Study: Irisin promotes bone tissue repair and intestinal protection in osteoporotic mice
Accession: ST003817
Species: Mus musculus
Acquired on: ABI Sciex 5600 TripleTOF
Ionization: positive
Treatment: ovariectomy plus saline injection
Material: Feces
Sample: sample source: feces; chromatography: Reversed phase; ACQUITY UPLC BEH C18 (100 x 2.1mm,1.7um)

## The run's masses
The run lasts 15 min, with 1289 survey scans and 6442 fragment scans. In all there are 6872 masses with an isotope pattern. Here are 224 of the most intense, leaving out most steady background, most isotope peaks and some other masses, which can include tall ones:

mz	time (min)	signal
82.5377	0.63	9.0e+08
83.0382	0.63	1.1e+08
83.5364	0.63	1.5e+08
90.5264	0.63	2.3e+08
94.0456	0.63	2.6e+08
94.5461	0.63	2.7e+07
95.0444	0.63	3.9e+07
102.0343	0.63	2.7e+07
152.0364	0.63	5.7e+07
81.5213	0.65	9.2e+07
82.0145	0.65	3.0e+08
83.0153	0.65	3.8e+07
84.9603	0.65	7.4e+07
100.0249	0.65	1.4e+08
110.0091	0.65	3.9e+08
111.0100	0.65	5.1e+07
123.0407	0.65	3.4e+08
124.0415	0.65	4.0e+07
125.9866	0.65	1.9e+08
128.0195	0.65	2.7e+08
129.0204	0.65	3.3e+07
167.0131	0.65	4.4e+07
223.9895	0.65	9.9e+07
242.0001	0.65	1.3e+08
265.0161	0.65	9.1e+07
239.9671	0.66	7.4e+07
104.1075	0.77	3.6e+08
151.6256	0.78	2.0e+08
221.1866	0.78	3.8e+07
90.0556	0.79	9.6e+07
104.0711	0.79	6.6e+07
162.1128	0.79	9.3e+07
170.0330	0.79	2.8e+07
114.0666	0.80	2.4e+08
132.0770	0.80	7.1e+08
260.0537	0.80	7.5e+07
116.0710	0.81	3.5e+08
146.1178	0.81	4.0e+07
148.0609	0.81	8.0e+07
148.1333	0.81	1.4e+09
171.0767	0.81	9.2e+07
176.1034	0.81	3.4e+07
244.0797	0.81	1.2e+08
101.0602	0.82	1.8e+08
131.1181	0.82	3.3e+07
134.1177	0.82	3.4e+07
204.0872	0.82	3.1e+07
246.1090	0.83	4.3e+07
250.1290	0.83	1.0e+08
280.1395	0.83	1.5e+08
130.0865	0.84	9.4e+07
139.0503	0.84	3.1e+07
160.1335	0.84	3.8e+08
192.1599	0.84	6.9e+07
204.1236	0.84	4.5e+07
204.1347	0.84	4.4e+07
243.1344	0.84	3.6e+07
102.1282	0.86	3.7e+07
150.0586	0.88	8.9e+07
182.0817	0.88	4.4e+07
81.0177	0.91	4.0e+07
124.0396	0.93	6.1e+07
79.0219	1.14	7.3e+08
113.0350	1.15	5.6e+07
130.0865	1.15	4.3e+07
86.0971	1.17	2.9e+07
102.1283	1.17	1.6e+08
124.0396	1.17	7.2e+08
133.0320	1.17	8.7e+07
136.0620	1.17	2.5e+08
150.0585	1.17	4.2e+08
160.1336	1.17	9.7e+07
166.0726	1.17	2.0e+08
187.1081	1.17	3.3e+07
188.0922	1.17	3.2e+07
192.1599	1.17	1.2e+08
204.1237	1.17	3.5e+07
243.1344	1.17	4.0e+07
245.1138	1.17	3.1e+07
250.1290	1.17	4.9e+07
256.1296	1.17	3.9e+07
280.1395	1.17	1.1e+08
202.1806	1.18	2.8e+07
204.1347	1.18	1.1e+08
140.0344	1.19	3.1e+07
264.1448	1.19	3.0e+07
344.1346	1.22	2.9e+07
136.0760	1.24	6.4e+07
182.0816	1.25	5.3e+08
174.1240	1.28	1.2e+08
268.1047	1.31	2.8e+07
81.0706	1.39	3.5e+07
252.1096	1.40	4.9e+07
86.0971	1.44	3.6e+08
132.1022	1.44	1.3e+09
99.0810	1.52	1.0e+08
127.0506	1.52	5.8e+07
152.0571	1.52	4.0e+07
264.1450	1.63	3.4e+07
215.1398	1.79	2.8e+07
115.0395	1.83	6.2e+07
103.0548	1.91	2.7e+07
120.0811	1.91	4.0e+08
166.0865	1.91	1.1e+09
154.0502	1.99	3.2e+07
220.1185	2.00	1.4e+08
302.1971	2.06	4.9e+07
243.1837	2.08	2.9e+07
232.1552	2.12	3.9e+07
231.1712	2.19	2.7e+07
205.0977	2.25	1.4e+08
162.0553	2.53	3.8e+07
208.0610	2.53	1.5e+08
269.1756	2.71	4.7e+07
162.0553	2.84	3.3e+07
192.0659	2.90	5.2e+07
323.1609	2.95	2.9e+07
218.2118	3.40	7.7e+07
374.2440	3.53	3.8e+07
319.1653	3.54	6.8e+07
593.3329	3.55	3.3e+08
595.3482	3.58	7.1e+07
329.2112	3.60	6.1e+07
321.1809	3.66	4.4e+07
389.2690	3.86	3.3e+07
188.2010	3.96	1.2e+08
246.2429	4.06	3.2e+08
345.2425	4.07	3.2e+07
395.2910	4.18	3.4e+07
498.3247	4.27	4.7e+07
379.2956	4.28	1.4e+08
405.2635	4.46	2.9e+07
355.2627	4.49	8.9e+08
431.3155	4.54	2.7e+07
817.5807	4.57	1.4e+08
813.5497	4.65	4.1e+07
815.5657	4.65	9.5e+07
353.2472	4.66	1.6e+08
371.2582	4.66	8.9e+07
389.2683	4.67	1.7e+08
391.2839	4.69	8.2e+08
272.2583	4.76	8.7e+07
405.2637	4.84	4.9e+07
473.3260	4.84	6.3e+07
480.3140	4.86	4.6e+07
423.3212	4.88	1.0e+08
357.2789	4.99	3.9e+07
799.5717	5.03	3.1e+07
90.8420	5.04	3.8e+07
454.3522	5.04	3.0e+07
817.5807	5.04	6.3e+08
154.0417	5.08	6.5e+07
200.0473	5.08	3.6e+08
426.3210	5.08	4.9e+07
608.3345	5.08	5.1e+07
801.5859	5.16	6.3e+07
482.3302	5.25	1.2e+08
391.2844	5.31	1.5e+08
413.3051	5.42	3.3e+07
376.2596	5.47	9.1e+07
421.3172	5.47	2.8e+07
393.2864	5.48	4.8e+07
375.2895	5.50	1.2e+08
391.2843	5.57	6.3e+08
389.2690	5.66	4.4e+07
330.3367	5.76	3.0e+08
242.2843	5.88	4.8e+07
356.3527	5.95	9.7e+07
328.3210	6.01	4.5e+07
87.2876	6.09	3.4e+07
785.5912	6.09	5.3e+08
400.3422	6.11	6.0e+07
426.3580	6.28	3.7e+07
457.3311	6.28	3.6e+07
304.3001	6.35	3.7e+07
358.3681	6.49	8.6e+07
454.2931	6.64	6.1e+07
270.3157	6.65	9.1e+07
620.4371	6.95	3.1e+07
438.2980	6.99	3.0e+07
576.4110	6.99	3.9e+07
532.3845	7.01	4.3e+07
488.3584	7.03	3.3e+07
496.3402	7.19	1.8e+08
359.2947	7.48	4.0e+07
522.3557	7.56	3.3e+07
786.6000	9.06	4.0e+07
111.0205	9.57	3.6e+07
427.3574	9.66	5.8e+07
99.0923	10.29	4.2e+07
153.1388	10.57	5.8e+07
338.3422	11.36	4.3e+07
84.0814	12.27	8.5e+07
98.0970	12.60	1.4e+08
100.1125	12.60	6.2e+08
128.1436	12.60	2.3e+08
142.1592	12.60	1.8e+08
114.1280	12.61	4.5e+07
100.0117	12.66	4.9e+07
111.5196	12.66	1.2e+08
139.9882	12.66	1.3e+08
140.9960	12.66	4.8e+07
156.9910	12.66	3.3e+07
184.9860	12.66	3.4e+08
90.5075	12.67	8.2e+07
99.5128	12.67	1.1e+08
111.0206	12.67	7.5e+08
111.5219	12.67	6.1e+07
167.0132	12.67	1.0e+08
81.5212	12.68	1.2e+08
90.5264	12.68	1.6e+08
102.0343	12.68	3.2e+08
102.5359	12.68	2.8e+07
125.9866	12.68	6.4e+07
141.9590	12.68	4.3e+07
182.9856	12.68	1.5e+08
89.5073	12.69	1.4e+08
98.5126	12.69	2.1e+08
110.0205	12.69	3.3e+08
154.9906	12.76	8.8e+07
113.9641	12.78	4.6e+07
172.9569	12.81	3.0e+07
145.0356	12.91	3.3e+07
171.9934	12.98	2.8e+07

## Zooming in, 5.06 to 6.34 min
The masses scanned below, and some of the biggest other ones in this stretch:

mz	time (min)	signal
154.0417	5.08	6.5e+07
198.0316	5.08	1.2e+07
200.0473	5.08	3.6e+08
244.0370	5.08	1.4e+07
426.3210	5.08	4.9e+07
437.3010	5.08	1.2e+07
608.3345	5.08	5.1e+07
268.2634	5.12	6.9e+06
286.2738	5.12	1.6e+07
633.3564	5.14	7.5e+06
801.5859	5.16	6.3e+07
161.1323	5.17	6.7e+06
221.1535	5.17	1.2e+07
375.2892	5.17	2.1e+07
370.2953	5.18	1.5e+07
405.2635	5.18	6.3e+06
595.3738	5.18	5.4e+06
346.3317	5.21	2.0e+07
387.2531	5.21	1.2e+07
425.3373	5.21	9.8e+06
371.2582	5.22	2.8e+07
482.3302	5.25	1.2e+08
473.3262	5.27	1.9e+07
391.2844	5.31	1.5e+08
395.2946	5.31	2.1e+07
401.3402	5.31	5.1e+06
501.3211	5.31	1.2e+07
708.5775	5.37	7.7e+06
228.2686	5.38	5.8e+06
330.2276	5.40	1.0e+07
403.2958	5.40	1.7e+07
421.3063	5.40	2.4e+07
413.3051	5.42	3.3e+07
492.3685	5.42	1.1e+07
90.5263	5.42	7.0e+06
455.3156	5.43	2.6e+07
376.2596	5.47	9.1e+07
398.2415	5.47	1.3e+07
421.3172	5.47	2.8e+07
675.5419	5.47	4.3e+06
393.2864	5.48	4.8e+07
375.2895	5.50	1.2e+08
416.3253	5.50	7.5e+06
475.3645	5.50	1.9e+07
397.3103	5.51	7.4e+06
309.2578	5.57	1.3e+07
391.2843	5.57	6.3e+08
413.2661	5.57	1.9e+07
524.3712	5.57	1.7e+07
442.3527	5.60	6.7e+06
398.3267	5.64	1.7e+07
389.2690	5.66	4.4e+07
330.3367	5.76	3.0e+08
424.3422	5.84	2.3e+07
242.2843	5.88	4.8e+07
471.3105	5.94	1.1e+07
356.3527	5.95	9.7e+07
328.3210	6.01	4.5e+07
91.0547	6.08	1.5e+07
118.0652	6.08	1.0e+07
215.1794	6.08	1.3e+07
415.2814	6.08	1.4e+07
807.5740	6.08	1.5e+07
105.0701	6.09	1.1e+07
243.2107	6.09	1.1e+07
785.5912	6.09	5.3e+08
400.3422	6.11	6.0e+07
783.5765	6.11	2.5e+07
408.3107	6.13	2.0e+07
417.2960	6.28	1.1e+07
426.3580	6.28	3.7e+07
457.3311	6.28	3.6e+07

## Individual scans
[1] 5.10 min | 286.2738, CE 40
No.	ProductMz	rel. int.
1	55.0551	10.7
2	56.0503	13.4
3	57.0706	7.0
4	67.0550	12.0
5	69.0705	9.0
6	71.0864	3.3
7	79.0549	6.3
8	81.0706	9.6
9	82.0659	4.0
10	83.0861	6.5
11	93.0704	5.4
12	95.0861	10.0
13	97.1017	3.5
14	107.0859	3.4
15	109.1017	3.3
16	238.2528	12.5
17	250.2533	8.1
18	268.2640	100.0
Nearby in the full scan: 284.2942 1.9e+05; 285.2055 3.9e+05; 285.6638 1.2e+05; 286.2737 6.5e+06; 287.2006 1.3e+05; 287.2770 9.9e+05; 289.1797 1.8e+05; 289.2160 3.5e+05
C17H36NO2+; most likely C17H35NO2 as [M+H]+. No structure assigned. (p = 0.95).
Peak formulas, by exact mass:
  55.0551 C4H7+
  56.0503 C3H6N+
  57.0706 C4H9+
  67.0550 C5H7+
  69.0705 C5H9+
  79.0549 C6H7+
  81.0706 C6H9+
  83.0861 C6H11+
  93.0704 C7H9+
  95.0861 C7H11+
  238.2528 C16H32N+
  250.2533 C17H32N+
  268.2640 C17H34NO+

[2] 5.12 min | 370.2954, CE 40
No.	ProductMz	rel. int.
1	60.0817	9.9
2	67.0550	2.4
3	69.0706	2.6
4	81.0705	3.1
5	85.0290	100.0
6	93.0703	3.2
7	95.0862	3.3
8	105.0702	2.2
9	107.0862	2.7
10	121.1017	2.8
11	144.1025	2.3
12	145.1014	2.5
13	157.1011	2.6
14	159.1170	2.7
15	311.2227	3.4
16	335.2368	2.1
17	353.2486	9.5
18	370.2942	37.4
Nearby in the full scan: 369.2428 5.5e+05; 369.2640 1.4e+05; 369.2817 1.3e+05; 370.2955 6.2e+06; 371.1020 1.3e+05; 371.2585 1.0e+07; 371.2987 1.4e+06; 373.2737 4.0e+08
Lipid: CAR 14:1 (C21H39NO4, [M+H]+).
Peak formulas, by exact mass:
  60.0817 C3H10N+
  85.0290 C4H5O2+
  370.2942 C21H40NO4+ precursor

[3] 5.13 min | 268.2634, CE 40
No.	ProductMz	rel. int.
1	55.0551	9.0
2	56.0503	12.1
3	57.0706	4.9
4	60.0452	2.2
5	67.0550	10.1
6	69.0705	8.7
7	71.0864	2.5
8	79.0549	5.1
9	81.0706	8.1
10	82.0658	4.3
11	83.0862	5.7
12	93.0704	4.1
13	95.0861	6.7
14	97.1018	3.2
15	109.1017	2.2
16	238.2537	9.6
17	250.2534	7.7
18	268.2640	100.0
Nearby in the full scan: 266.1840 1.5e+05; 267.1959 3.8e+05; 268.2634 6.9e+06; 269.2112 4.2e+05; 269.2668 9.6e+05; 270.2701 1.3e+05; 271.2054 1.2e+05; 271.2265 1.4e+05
Appears at about the same time as scan 1, and together they fit one molecule, C17H35NO2, as [M+H]+ there and [M+H-H2O]+ here. The ion is then C17H34NO+.
Peak formulas, by exact mass:
  55.0551 C4H7+
  56.0503 C3H6N+
  57.0706 C4H9+
  60.0452 C2H6NO+
  67.0550 C5H7+
  69.0705 C5H9+
  71.0864 C5H11+
  79.0549 C6H7+
  81.0706 C6H9+
  82.0658 C5H8N+
  83.0862 C6H11+
  93.0704 C7H9+
  95.0861 C7H11+
  97.1018 C7H13+
  109.1017 C8H13+
  238.2537 C16H32N+
  250.2534 C17H32N+
  268.2640 C17H34NO+ precursor

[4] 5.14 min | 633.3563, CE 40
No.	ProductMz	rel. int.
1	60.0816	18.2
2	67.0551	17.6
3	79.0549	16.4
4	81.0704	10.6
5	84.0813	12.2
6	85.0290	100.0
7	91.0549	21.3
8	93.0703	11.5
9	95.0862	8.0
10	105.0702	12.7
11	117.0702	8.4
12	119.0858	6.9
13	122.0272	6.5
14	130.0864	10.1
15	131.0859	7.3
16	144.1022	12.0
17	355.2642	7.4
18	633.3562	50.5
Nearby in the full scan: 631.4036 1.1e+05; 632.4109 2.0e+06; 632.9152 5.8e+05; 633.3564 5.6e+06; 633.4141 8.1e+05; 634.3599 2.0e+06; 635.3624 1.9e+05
Formula candidates: C34H53N2O7S+ 0.26. By mass alone: 131.0859 C10H11+, 119.0858 C9H11+, 117.0702 C9H9+, 105.0702 C8H9+, 95.0862 C7H11+, 93.0703 C7H9+, 91.0549 C7H7+, 85.0290 C4H5O2+, 84.0813 C5H10N+, 81.0704 C6H9+, 79.0549 C6H7+, 67.0551 C5H7+, 60.0816 C3H10N+.

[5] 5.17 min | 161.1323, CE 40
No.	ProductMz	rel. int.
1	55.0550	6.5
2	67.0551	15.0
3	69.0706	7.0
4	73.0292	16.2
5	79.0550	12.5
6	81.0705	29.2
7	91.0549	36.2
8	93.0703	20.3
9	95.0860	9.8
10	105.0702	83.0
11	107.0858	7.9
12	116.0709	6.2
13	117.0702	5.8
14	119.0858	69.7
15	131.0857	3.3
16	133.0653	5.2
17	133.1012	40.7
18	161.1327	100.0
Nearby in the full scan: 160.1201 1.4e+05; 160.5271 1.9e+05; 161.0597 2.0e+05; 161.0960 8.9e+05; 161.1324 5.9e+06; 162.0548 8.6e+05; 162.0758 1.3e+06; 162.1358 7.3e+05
Ion formula C12H17+; adduct and structure open. (p = 0.99).
Peak formulas, by exact mass:
  55.0550 C4H7+
  67.0551 C5H7+
  69.0706 C5H9+
  79.0550 C6H7+
  81.0705 C6H9+
  91.0549 C7H7+
  93.0703 C7H9+
  95.0860 C7H11+
  105.0702 C8H9+
  107.0858 C8H11+
  117.0702 C9H9+
  119.0858 C9H11+
  131.0857 C10H11+
  133.1012 C10H13+
  161.1327 C12H17+ precursor

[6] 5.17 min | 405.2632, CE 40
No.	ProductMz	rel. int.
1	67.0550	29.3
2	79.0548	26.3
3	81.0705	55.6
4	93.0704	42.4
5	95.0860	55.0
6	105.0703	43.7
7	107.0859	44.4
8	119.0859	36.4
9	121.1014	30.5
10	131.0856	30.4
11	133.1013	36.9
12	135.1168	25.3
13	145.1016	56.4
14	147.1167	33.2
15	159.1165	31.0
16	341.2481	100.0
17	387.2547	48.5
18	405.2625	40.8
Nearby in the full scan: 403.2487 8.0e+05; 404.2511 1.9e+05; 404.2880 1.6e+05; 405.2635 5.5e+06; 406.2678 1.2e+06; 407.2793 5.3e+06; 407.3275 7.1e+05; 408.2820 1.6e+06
Ion formula C24H37O5+; adduct and structure open. (p = 1.00).
Peak formulas, by exact mass:
  67.0550 C5H7+
  79.0548 C6H7+
  81.0705 C6H9+
  93.0704 C7H9+
  95.0860 C7H11+
  105.0703 C8H9+
  107.0859 C8H11+
  119.0859 C9H11+
  121.1014 C9H13+
  131.0856 C10H11+
  133.1013 C10H13+
  135.1168 C10H15+
  145.1016 C11H13+
  147.1167 C11H15+
  341.2481 C23H33O2+
  387.2547 C24H35O4+
  405.2625 C24H37O5+ precursor

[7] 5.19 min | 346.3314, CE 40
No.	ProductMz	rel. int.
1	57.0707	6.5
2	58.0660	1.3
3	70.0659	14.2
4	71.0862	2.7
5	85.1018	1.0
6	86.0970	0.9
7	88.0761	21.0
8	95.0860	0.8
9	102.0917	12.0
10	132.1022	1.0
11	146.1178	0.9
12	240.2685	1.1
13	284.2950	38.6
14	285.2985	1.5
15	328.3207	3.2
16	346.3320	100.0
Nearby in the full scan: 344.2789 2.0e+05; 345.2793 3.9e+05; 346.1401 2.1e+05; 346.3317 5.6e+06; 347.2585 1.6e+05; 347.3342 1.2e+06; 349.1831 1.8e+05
Ion formula C20H44NO3+; adduct and structure open. (p = 1.00).
Peak formulas, by exact mass:
  57.0707 C4H9+
  70.0659 C4H8N+
  71.0862 C5H11+
  88.0761 C4H10NO+
  102.0917 C5H12NO+
  284.2950 C18H38NO+
  328.3207 C20H42NO2+
  346.3320 C20H44NO3+ precursor

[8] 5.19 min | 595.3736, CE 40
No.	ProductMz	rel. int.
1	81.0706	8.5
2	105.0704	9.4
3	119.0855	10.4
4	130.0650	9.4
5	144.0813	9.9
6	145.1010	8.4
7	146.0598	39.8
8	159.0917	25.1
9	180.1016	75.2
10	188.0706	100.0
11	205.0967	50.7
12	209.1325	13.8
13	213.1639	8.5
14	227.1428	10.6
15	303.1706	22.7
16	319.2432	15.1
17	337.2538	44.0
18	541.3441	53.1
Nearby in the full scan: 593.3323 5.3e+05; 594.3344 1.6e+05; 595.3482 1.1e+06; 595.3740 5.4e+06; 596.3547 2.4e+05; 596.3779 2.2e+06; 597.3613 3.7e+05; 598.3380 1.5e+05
[M+H]+ of C35H50N2O6; best candidate, uncertain: Trp-CA, CC(CCC(=O)NC(Cc1c[nH]c2ccccc12)C(=O)O)C1CCC2C3C(O)CC4CC(O)CCC4(C)C3CC(O)C12C. (p = 0.57).
Possible structures for C35H50N2O6 [M+H]+ (probability):
  Trp-CA, CC(CCC(=O)NC(Cc1c[nH]c2ccccc12)C(=O)O)C1CCC2C3C(O)CC4CC(O)CCC4(C)C3CC(O)C12C: 57%
  not listed: 43%
Peak formulas, by exact mass:
  81.0706 C6H9+
  105.0704 C8H9+
  119.0855 C9H11+
  130.0650 C9H8N+
  144.0813 C10H10N+
  145.1010 C11H13+
  146.0598 C9H8NO+
  159.0917 C10H11N2+
  188.0706 C11H10NO2+
  209.1325 C16H17+
  213.1639 C16H21+
  303.1706 C17H23N2O3+
  319.2432 C24H31+
  337.2538 C24H33O+
  541.3441 C35H45N2O3+

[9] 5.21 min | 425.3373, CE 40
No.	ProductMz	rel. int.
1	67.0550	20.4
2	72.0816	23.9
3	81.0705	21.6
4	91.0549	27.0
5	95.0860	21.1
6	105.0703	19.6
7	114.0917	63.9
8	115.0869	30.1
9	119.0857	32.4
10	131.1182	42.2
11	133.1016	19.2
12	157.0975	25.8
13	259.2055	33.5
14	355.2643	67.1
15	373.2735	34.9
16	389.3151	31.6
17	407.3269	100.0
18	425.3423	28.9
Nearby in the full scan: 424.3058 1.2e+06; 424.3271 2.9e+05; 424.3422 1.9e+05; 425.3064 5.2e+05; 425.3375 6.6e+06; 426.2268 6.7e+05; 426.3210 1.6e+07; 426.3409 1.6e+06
Best ion formula, uncertain: C24H45N2O4+. (p = 0.77).
Peak formulas, by exact mass:
  67.0550 C5H7+
  72.0816 C4H10N+
  81.0705 C6H9+
  91.0549 C7H7+
  95.0860 C7H11+
  105.0703 C8H9+
  114.0917 C6H12NO+
  115.0869 C5H11N2O+
  119.0857 C9H11+
  131.1182 C6H15N2O+
  133.1016 C10H13+
  157.0975 C7H13N2O2+
  407.3269 C24H43N2O3+
  425.3423 C24H45N2O4+ precursor

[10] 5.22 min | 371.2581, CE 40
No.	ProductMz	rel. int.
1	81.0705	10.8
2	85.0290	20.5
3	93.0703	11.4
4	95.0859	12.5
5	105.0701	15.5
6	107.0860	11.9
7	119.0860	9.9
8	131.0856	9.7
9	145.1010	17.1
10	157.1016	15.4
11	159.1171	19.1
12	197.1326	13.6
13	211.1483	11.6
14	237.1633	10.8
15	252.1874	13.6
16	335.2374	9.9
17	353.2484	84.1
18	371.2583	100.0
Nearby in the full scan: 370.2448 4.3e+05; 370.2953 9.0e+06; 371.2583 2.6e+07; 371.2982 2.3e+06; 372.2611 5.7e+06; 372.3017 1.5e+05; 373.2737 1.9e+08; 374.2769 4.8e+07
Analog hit: Cygnocholic acid | CC(CCC(=O)O)C1CC(O)C2C3C(O)CC4CC(O)CCC4(C)C3CCC12C | [M+H-2H2O]+ | delta -2.0157 | -H2. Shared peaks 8, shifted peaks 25. Ion formula C24H35O3+. Treat the relationship as a lead only.
Peak formulas, by exact mass:
  93.0703 C7H9+
  95.0859 C7H11+
  105.0701 C8H9+
  107.0860 C8H11+
  119.0860 C9H11+
  131.0856 C10H11+
  145.1010 C11H13+
  157.1016 C12H13+
  159.1171 C12H15+
  197.1326 C15H17+
  211.1483 C16H19+
  252.1874 C19H24+•
  335.2374 C24H31O+
  353.2484 C24H33O2+
  371.2583 C24H35O3+ precursor

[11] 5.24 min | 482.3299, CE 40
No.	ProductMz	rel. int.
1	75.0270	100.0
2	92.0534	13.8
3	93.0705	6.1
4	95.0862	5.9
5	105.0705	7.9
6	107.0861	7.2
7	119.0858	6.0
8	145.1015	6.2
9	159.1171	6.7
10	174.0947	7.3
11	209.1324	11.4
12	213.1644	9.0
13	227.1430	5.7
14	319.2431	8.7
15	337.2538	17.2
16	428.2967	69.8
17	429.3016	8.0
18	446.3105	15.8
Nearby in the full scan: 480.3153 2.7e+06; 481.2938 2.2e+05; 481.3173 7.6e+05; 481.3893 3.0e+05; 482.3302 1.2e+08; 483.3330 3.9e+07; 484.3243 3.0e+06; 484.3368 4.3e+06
C27H48NO4S+; most likely C27H47NO4S as [M+H]+. No structure assigned. (p = 0.99).
Possible structures for C27H47NO4S [M+H]+ (probability):
  CSCCNC(=O)CCC(C)C1CCC2C3C(O)CC4CC(O)CCC4(C)C3CC(O)C12C: 45%
  CSCCNC(=O)CCC(C)C1CCC2C3C(O)C(O)C4CC(O)CCC4(C)C3CCC12C: 14%
  CSCCNC(=O)CCC(C)C1C(O)CC2C3C(O)CC4CC(O)CCC4(C)C3CCC21C (in silico): 3%
  not listed: 38%
Peak formulas, by exact mass:
  75.0270 C3H7S+
  92.0534 C3H10NS+
  93.0705 C7H9+
  95.0862 C7H11+
  105.0705 C8H9+
  107.0861 C8H11+
  119.0858 C9H11+
  145.1015 C11H13+
  159.1171 C12H15+
  174.0947 C8H16NOS+
  209.1324 C16H17+
  213.1644 C16H21+
  227.1430 C16H19O+
  319.2431 C24H31+
  337.2538 C24H33O+
  446.3105 C27H44NO2S+

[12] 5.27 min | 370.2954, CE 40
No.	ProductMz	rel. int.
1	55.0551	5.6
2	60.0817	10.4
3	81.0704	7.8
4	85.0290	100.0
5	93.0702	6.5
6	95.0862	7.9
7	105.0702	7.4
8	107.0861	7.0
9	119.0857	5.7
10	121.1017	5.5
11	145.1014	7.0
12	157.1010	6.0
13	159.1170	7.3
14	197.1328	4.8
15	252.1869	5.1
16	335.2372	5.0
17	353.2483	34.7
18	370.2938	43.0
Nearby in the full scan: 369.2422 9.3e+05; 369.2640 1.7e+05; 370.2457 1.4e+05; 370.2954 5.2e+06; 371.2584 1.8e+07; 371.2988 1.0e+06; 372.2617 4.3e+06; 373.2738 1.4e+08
[M+H]+ of CAR 14:1, C21H39NO4 (rule-based lipid annotation).
Peak formulas, by exact mass:
  55.0551 C4H7+
  60.0817 C3H10N+
  81.0704 C6H9+
  85.0290 C4H5O2+
  93.0702 C7H9+
  95.0862 C7H11+
  105.0702 C8H9+
  107.0861 C8H11+
  119.0857 C9H11+
  121.1017 C9H13+
  145.1014 C11H13+
  157.1010 C12H13+
  159.1170 C12H15+
  197.1328 C15H17+
  370.2938 C21H40NO4+ precursor

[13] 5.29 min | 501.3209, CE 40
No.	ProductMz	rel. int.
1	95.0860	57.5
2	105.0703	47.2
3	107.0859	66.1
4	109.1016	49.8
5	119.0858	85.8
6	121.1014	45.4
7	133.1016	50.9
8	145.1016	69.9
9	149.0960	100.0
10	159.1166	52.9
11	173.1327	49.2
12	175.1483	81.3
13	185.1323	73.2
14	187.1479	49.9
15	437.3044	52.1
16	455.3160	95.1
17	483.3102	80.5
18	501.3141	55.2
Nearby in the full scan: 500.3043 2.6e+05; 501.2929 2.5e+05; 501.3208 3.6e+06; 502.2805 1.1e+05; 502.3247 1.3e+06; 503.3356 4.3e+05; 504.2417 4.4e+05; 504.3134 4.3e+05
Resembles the [M+H-H2O]+ spectrum of 9-acetyl-17-hydroxy-10,14-dimethyl-20-oxahexacyclo[11.9.0.0<2,10>.0<4,9>.0<14, 19>.0<19,21>]docosane (CC(=O)C12CCCCC1CC1C3CC4OC45CC(O)CCC5(C)C3CCC12C, m/z 369.2788); the precursor differs by +C5H8O4. 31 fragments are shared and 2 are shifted. Ion formula C30H45O6+. The scaffold is a hypothesis.
Peak formulas, by exact mass:
  95.0860 C7H11+
  105.0703 C8H9+
  107.0859 C8H11+
  109.1016 C8H13+
  119.0858 C9H11+
  121.1014 C9H13+
  133.1016 C10H13+
  145.1016 C11H13+
  159.1166 C12H15+
  173.1327 C13H17+
  175.1483 C13H19+
  185.1323 C14H17+
  187.1479 C14H19+
  483.3102 C30H43O5+

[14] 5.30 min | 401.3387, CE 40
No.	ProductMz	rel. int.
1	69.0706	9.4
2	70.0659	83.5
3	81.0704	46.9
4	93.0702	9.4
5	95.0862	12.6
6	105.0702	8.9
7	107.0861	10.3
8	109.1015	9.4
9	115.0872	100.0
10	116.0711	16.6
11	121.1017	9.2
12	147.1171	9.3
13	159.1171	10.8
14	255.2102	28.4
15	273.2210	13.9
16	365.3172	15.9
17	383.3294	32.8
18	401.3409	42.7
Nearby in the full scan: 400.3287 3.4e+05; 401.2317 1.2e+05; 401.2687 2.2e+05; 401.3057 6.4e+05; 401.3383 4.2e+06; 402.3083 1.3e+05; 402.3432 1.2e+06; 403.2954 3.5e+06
The ion is best explained as C22H45N2O4+.
Peak formulas, by exact mass:
  69.0706 C5H9+
  70.0659 C4H8N+
  81.0704 C6H9+
  93.0702 C7H9+
  95.0862 C7H11+
  105.0702 C8H9+
  107.0861 C8H11+
  109.1015 C8H13+
  115.0872 C5H11N2O+
  116.0711 C5H10NO2+
  121.1017 C9H13+
  147.1171 C11H15+
  159.1171 C12H15+
  365.3172 C22H41N2O2+
  383.3294 C22H43N2O3+
  401.3409 C22H45N2O4+ precursor

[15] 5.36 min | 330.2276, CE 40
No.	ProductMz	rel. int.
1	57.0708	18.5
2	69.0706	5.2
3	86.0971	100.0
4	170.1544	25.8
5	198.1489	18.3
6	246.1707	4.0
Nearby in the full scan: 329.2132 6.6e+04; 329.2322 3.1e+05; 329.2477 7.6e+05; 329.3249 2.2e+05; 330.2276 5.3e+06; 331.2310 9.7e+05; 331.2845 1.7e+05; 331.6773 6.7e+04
C17H32NO5+; most likely C17H31NO5 as [M+H]+. No structure assigned. (p = 0.97). Class: Carboxylic acids and derivatives.
Peak formulas, by exact mass:
  57.0708 C4H9+
  69.0706 C5H9+
  86.0971 C5H12N+
  170.1544 C10H20NO+
  198.1489 C11H20NO2+

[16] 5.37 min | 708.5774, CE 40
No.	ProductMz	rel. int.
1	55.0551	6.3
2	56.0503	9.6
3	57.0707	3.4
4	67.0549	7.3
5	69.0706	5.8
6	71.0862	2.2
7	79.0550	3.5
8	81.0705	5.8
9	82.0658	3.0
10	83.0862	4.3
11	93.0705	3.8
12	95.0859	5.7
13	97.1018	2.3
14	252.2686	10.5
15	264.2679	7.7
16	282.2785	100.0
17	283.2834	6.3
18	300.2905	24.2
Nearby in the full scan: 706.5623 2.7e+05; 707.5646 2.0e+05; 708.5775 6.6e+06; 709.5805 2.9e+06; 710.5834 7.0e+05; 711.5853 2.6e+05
Best ion formula, uncertain: C42H78NO7+.

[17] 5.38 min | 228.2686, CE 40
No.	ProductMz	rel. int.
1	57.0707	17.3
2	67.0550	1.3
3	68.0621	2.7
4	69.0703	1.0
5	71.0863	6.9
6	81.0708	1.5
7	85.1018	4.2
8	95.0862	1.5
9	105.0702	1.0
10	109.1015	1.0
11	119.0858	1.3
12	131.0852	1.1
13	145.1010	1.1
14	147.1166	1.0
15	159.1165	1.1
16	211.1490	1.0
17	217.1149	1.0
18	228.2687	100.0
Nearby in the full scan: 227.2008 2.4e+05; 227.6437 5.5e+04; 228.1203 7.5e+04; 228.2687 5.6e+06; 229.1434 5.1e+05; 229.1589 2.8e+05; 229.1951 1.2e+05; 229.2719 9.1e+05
C15H34N+; most likely C15H30 as [M+NH4]+. No structure assigned. (p = 0.82).
Peak formulas, by exact mass:
  57.0707 C4H9+
  69.0703 C5H9+
  71.0863 C5H11+
  85.1018 C6H13+
  228.2687 C15H34N+ precursor

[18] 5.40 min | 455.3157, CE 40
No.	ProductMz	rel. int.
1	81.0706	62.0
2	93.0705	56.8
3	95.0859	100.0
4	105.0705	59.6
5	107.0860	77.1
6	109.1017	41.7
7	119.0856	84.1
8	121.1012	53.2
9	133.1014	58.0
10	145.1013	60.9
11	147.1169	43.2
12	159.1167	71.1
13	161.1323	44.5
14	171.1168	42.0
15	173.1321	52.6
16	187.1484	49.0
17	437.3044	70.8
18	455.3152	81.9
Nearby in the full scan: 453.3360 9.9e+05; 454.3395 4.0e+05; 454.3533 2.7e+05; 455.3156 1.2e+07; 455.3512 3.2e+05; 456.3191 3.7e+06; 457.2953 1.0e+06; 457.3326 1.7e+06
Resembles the [M+H-H2O]+ spectrum of Asiatic Acid (CC1CCC2(C(=O)O)CCC3(C)C(=CCC4C5(C)CC(O)C(O)C(C)(CO)C5CCC43C)C2C1C, m/z 471.3469); the precursor differs by -CH4. 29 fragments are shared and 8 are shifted. That gives C29H43O4+. The formula is firmer than the structure.
Peak formulas, by exact mass:
  81.0706 C6H9+
  93.0705 C7H9+
  95.0859 C7H11+
  105.0705 C8H9+
  107.0860 C8H11+
  109.1017 C8H13+
  119.0856 C9H11+
  121.1012 C9H13+
  133.1014 C10H13+
  145.1013 C11H13+
  147.1169 C11H15+
  159.1167 C12H15+
  161.1323 C12H17+
  171.1168 C13H15+
  187.1484 C14H19+
  455.3152 C29H43O4+ precursor

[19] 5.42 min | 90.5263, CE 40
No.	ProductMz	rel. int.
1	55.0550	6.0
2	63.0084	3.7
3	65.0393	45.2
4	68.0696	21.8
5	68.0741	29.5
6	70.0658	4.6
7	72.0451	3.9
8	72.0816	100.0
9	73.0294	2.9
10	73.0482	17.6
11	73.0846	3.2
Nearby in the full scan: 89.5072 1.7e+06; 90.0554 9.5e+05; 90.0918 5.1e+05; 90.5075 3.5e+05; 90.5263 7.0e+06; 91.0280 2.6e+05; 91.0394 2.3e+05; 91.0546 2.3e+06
Unknown.

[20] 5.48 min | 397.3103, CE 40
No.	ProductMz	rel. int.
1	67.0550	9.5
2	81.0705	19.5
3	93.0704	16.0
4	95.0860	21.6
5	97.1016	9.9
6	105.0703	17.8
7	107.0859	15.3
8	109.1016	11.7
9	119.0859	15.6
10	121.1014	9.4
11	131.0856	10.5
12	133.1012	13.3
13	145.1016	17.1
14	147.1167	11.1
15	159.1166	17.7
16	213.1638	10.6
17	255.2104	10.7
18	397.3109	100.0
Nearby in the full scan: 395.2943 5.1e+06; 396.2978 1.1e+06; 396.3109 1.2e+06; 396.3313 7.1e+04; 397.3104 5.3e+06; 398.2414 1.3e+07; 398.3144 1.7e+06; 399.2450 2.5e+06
Ion formula C27H41O2+; adduct and structure open. (p = 1.00).
Peak formulas, by exact mass:
  67.0550 C5H7+
  81.0705 C6H9+
  93.0704 C7H9+
  95.0860 C7H11+
  97.1016 C7H13+
  105.0703 C8H9+
  107.0859 C8H11+
  109.1016 C8H13+
  119.0859 C9H11+
  121.1014 C9H13+
  131.0856 C10H11+
  133.1012 C10H13+
  145.1016 C11H13+
  147.1167 C11H15+
  159.1166 C12H15+
  213.1638 C16H21+
  397.3109 C27H41O2+ precursor

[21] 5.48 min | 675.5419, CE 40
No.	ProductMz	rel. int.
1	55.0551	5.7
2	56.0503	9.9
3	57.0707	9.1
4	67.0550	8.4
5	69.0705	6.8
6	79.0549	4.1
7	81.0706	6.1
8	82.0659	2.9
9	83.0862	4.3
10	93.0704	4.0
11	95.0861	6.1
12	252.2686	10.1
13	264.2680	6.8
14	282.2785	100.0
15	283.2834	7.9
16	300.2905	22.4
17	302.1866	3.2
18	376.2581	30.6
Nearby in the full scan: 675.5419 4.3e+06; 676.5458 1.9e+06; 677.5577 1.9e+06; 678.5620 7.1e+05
By mass alone: 95.0861 C7H11+, 81.0706 C6H9+, 69.0705 C5H9+, 67.0550 C5H7+, 57.0707 C4H9+, 56.0503 C3H6N+, 55.0551 C4H7+.

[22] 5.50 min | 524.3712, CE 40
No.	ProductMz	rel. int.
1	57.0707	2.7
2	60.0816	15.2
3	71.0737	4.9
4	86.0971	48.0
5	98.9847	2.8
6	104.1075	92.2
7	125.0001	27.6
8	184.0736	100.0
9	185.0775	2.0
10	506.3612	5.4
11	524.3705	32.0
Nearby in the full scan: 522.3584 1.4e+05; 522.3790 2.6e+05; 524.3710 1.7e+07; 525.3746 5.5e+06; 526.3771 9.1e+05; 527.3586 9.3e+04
Lipid: LPC 18:0 (C26H54NO7P, [M+H]+).
Peak formulas, by exact mass:
  60.0816 C3H10N+
  86.0971 C5H12N+
  104.1075 C5H14NO+
  125.0001 C2H6O4P+
  184.0736 C5H15NO4P+
  506.3612 C26H53NO6P+
  524.3705 C26H55NO7P+ precursor

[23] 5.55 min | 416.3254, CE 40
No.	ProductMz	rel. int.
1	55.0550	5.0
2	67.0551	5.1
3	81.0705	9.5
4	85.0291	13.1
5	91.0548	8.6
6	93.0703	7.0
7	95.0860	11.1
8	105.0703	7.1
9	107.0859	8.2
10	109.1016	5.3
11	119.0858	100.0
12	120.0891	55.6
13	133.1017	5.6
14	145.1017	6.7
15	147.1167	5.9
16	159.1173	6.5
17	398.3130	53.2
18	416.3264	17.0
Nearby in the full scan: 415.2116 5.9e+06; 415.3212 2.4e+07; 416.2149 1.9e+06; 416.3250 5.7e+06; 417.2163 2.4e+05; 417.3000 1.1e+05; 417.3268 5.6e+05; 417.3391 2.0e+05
Ion formula C27H43O3+; adduct and structure open. The selected precursor is its M+1 isotope peak. (p = 0.94)

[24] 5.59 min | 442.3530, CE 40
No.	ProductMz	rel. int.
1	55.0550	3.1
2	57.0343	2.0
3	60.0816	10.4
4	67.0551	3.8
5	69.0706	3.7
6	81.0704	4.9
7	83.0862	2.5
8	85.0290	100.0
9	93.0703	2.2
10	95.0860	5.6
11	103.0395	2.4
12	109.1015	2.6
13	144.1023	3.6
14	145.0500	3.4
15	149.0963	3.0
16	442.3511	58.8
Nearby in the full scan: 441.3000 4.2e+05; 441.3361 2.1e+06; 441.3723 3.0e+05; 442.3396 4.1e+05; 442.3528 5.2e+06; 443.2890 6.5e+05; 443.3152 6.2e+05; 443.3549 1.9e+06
Level 3: CAR 18:1;O | C25H47NO5 | [M+H]+.
Peak formulas, by exact mass:
  60.0816 C3H10N+
  81.0704 C6H9+
  85.0290 C4H5O2+
  95.0860 C7H11+
  442.3511 C25H48NO5+ precursor

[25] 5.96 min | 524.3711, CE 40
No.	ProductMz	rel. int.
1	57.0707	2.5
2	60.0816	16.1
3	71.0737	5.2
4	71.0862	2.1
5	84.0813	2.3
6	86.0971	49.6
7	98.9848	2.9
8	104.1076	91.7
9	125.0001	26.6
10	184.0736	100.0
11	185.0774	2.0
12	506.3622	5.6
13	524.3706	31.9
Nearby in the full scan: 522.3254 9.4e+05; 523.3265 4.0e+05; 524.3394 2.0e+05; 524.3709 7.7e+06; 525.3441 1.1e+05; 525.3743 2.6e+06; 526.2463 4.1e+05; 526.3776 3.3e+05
lysophosphatidylcholine; LPC 18:0; C26H54NO7P; [M+H]+.
Peak formulas, by exact mass:
  60.0816 C3H10N+
  86.0971 C5H12N+
  104.1076 C5H14NO+
  125.0001 C2H6O4P+
  184.0736 C5H15NO4P+
  506.3622 C26H53NO6P+
  524.3706 C26H55NO7P+ precursor

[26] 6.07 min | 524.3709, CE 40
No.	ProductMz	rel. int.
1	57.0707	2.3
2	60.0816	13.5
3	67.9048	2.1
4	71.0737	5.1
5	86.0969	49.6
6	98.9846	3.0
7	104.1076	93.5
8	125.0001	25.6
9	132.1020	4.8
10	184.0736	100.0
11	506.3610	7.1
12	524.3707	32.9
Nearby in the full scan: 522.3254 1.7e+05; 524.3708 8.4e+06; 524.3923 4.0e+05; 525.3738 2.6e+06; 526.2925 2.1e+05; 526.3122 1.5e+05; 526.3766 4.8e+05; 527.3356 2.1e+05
Lipid: LPC 18:0 (C26H54NO7P, [M+H]+).
Peak formulas, by exact mass:
  60.0816 C3H10N+
  86.0969 C5H12N+
  104.1076 C5H14NO+
  125.0001 C2H6O4P+
  132.1020 C6H14NO2+
  184.0736 C5H15NO4P+
  506.3610 C26H53NO6P+
  524.3707 C26H55NO7P+ precursor

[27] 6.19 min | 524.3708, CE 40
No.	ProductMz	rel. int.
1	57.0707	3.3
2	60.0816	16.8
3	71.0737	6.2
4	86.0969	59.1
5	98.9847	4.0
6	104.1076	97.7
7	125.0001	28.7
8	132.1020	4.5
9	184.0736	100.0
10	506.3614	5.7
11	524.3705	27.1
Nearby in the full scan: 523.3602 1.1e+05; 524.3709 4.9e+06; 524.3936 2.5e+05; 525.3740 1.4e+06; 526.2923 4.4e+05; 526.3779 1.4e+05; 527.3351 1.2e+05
Lipid: LPC 18:0 (C26H54NO7P, [M+H]+).
Peak formulas, by exact mass:
  60.0816 C3H10N+
  86.0969 C5H12N+
  98.9847 H4O4P+
  104.1076 C5H14NO+
  125.0001 C2H6O4P+
  132.1020 C6H14NO2+
  184.0736 C5H15NO4P+
  506.3614 C26H53NO6P+
  524.3705 C26H55NO7P+ precursor

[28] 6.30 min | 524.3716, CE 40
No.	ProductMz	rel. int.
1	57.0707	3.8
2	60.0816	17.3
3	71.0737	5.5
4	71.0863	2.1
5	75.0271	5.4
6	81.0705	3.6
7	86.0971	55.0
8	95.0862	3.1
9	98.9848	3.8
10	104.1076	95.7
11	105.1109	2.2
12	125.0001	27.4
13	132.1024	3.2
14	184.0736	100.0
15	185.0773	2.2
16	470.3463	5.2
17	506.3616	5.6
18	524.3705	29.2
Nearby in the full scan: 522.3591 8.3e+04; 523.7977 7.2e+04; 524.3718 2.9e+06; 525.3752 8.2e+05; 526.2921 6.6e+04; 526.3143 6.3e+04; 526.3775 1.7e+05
LPC 18:0, C26H54NO7P, [M+H]+; lysophosphatidylcholine by its class-specific fragments.
Peak formulas, by exact mass:
  60.0816 C3H10N+
  86.0971 C5H12N+
  104.1076 C5H14NO+
  125.0001 C2H6O4P+
  184.0736 C5H15NO4P+
  506.3616 C26H53NO6P+
  524.3705 C26H55NO7P+ precursor

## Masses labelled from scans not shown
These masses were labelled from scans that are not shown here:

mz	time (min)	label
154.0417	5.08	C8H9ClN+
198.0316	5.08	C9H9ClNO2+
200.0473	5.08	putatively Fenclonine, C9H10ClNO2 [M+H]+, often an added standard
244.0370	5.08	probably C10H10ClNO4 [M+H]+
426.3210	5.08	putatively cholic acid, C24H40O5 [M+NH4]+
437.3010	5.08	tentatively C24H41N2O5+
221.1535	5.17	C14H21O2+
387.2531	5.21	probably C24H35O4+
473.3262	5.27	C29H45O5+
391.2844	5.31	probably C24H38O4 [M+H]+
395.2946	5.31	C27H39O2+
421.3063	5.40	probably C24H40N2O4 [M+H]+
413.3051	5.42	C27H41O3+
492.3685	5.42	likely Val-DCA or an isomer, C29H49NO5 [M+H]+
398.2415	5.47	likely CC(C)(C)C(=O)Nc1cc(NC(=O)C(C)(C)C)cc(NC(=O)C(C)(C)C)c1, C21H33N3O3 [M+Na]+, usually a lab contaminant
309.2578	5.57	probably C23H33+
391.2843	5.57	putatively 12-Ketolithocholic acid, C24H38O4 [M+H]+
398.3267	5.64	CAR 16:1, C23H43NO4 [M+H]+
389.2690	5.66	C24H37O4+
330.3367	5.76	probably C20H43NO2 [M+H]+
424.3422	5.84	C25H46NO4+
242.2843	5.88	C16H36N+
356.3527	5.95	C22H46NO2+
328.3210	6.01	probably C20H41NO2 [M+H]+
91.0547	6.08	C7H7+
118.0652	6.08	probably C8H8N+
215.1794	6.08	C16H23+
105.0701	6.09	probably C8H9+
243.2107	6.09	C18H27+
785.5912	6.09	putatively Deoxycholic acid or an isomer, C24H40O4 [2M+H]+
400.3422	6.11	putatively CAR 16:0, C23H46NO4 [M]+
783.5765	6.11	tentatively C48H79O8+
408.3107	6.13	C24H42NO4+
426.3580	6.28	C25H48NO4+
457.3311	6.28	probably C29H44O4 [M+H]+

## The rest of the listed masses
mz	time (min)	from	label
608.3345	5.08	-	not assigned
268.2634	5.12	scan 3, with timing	probably [M+H-H2O]+ of the molecule that gives 286.2738 (C17H35NO2)
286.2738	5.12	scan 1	probably C17H35NO2 [M+H]+
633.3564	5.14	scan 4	not assigned
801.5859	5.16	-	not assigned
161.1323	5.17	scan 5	C12H17+
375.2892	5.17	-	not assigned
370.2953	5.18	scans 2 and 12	CAR 14:1, C21H39NO4 [M+H]+
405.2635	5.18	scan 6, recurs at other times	C24H37O5+ (perhaps background, or a peak's tail)
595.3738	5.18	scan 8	tentatively Trp-CA, C35H50N2O6 [M+H]+
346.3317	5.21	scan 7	C20H44NO3+
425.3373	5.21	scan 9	tentatively C24H45N2O4+
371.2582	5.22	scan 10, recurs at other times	C24H35O3+ (perhaps background, or a peak's tail)
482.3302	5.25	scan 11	probably C27H47NO4S [M+H]+
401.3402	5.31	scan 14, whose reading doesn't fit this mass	not assigned
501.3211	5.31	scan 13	C30H45O6+
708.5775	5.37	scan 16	tentatively C42H78NO7+
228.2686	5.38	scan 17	probably C15H30 [M+NH4]+
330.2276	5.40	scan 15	probably C17H31NO5 [M+H]+
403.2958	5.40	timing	probably [M+H-H2O]+ of the molecule that gives 421.3063 (C24H40N2O4)
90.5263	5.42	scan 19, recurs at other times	not assigned (perhaps background, or a peak's tail)
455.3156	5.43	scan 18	C29H43O4+
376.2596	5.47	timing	probably [M+H]+ of the molecule that gives 398.2415 (C21H33N3O3), usually a lab contaminant
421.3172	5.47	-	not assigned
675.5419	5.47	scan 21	not assigned
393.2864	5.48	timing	probably [M+NH4]+ of the molecule that gives 398.2415 (C21H33N3O3), usually a lab contaminant
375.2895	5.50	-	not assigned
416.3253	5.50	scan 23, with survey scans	probably an isotope peak of 415.3209
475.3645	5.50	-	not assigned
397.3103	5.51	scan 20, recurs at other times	C27H41O2+ (perhaps background, or a peak's tail)
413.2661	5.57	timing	probably [M+Na]+ of the molecule that gives 391.2843 (putatively 12-Ketolithocholic acid)
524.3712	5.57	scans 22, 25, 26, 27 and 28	LPC 18:0, C26H54NO7P [M+H]+
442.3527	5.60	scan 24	CAR 18:1;O, C25H47NO5 [M+H]+
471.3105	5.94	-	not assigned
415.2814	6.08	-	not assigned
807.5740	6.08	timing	probably [2M+Na]+ of the molecule that gives 785.5912 (putatively Deoxycholic acid or an isomer)
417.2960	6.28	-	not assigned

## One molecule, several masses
- At 5.12 min, 2 masses probably come from one molecule, C17H35NO2: 286.2738 [M+H]+ and 268.2634 [M+H-H2O]+.
- At 5.40 min, 2 masses probably come from one molecule, C24H40N2O4: 421.3063 [M+H]+ and 403.2958 [M+H-H2O]+.
- At 5.47 min, 3 masses probably come from one molecule, likely CC(C)(C)C(=O)Nc1cc(NC(=O)C(C)(C)C)cc(NC(=O)C(C)(C)C)c1 (C21H33N3O3), usually a lab contaminant: 398.2415 [M+Na]+, 376.2596 [M+H]+ and 393.2864 [M+NH4]+.
- At 5.57 min, 2 masses probably come from one molecule, putatively 12-Ketolithocholic acid (C24H38O4): 391.2843 [M+H]+ and 413.2661 [M+Na]+.
- At 6.09 min, 2 masses probably come from one molecule, putatively Deoxycholic acid or an isomer (C24H40O4): 785.5912 [2M+H]+ and 807.5740 [2M+Na]+.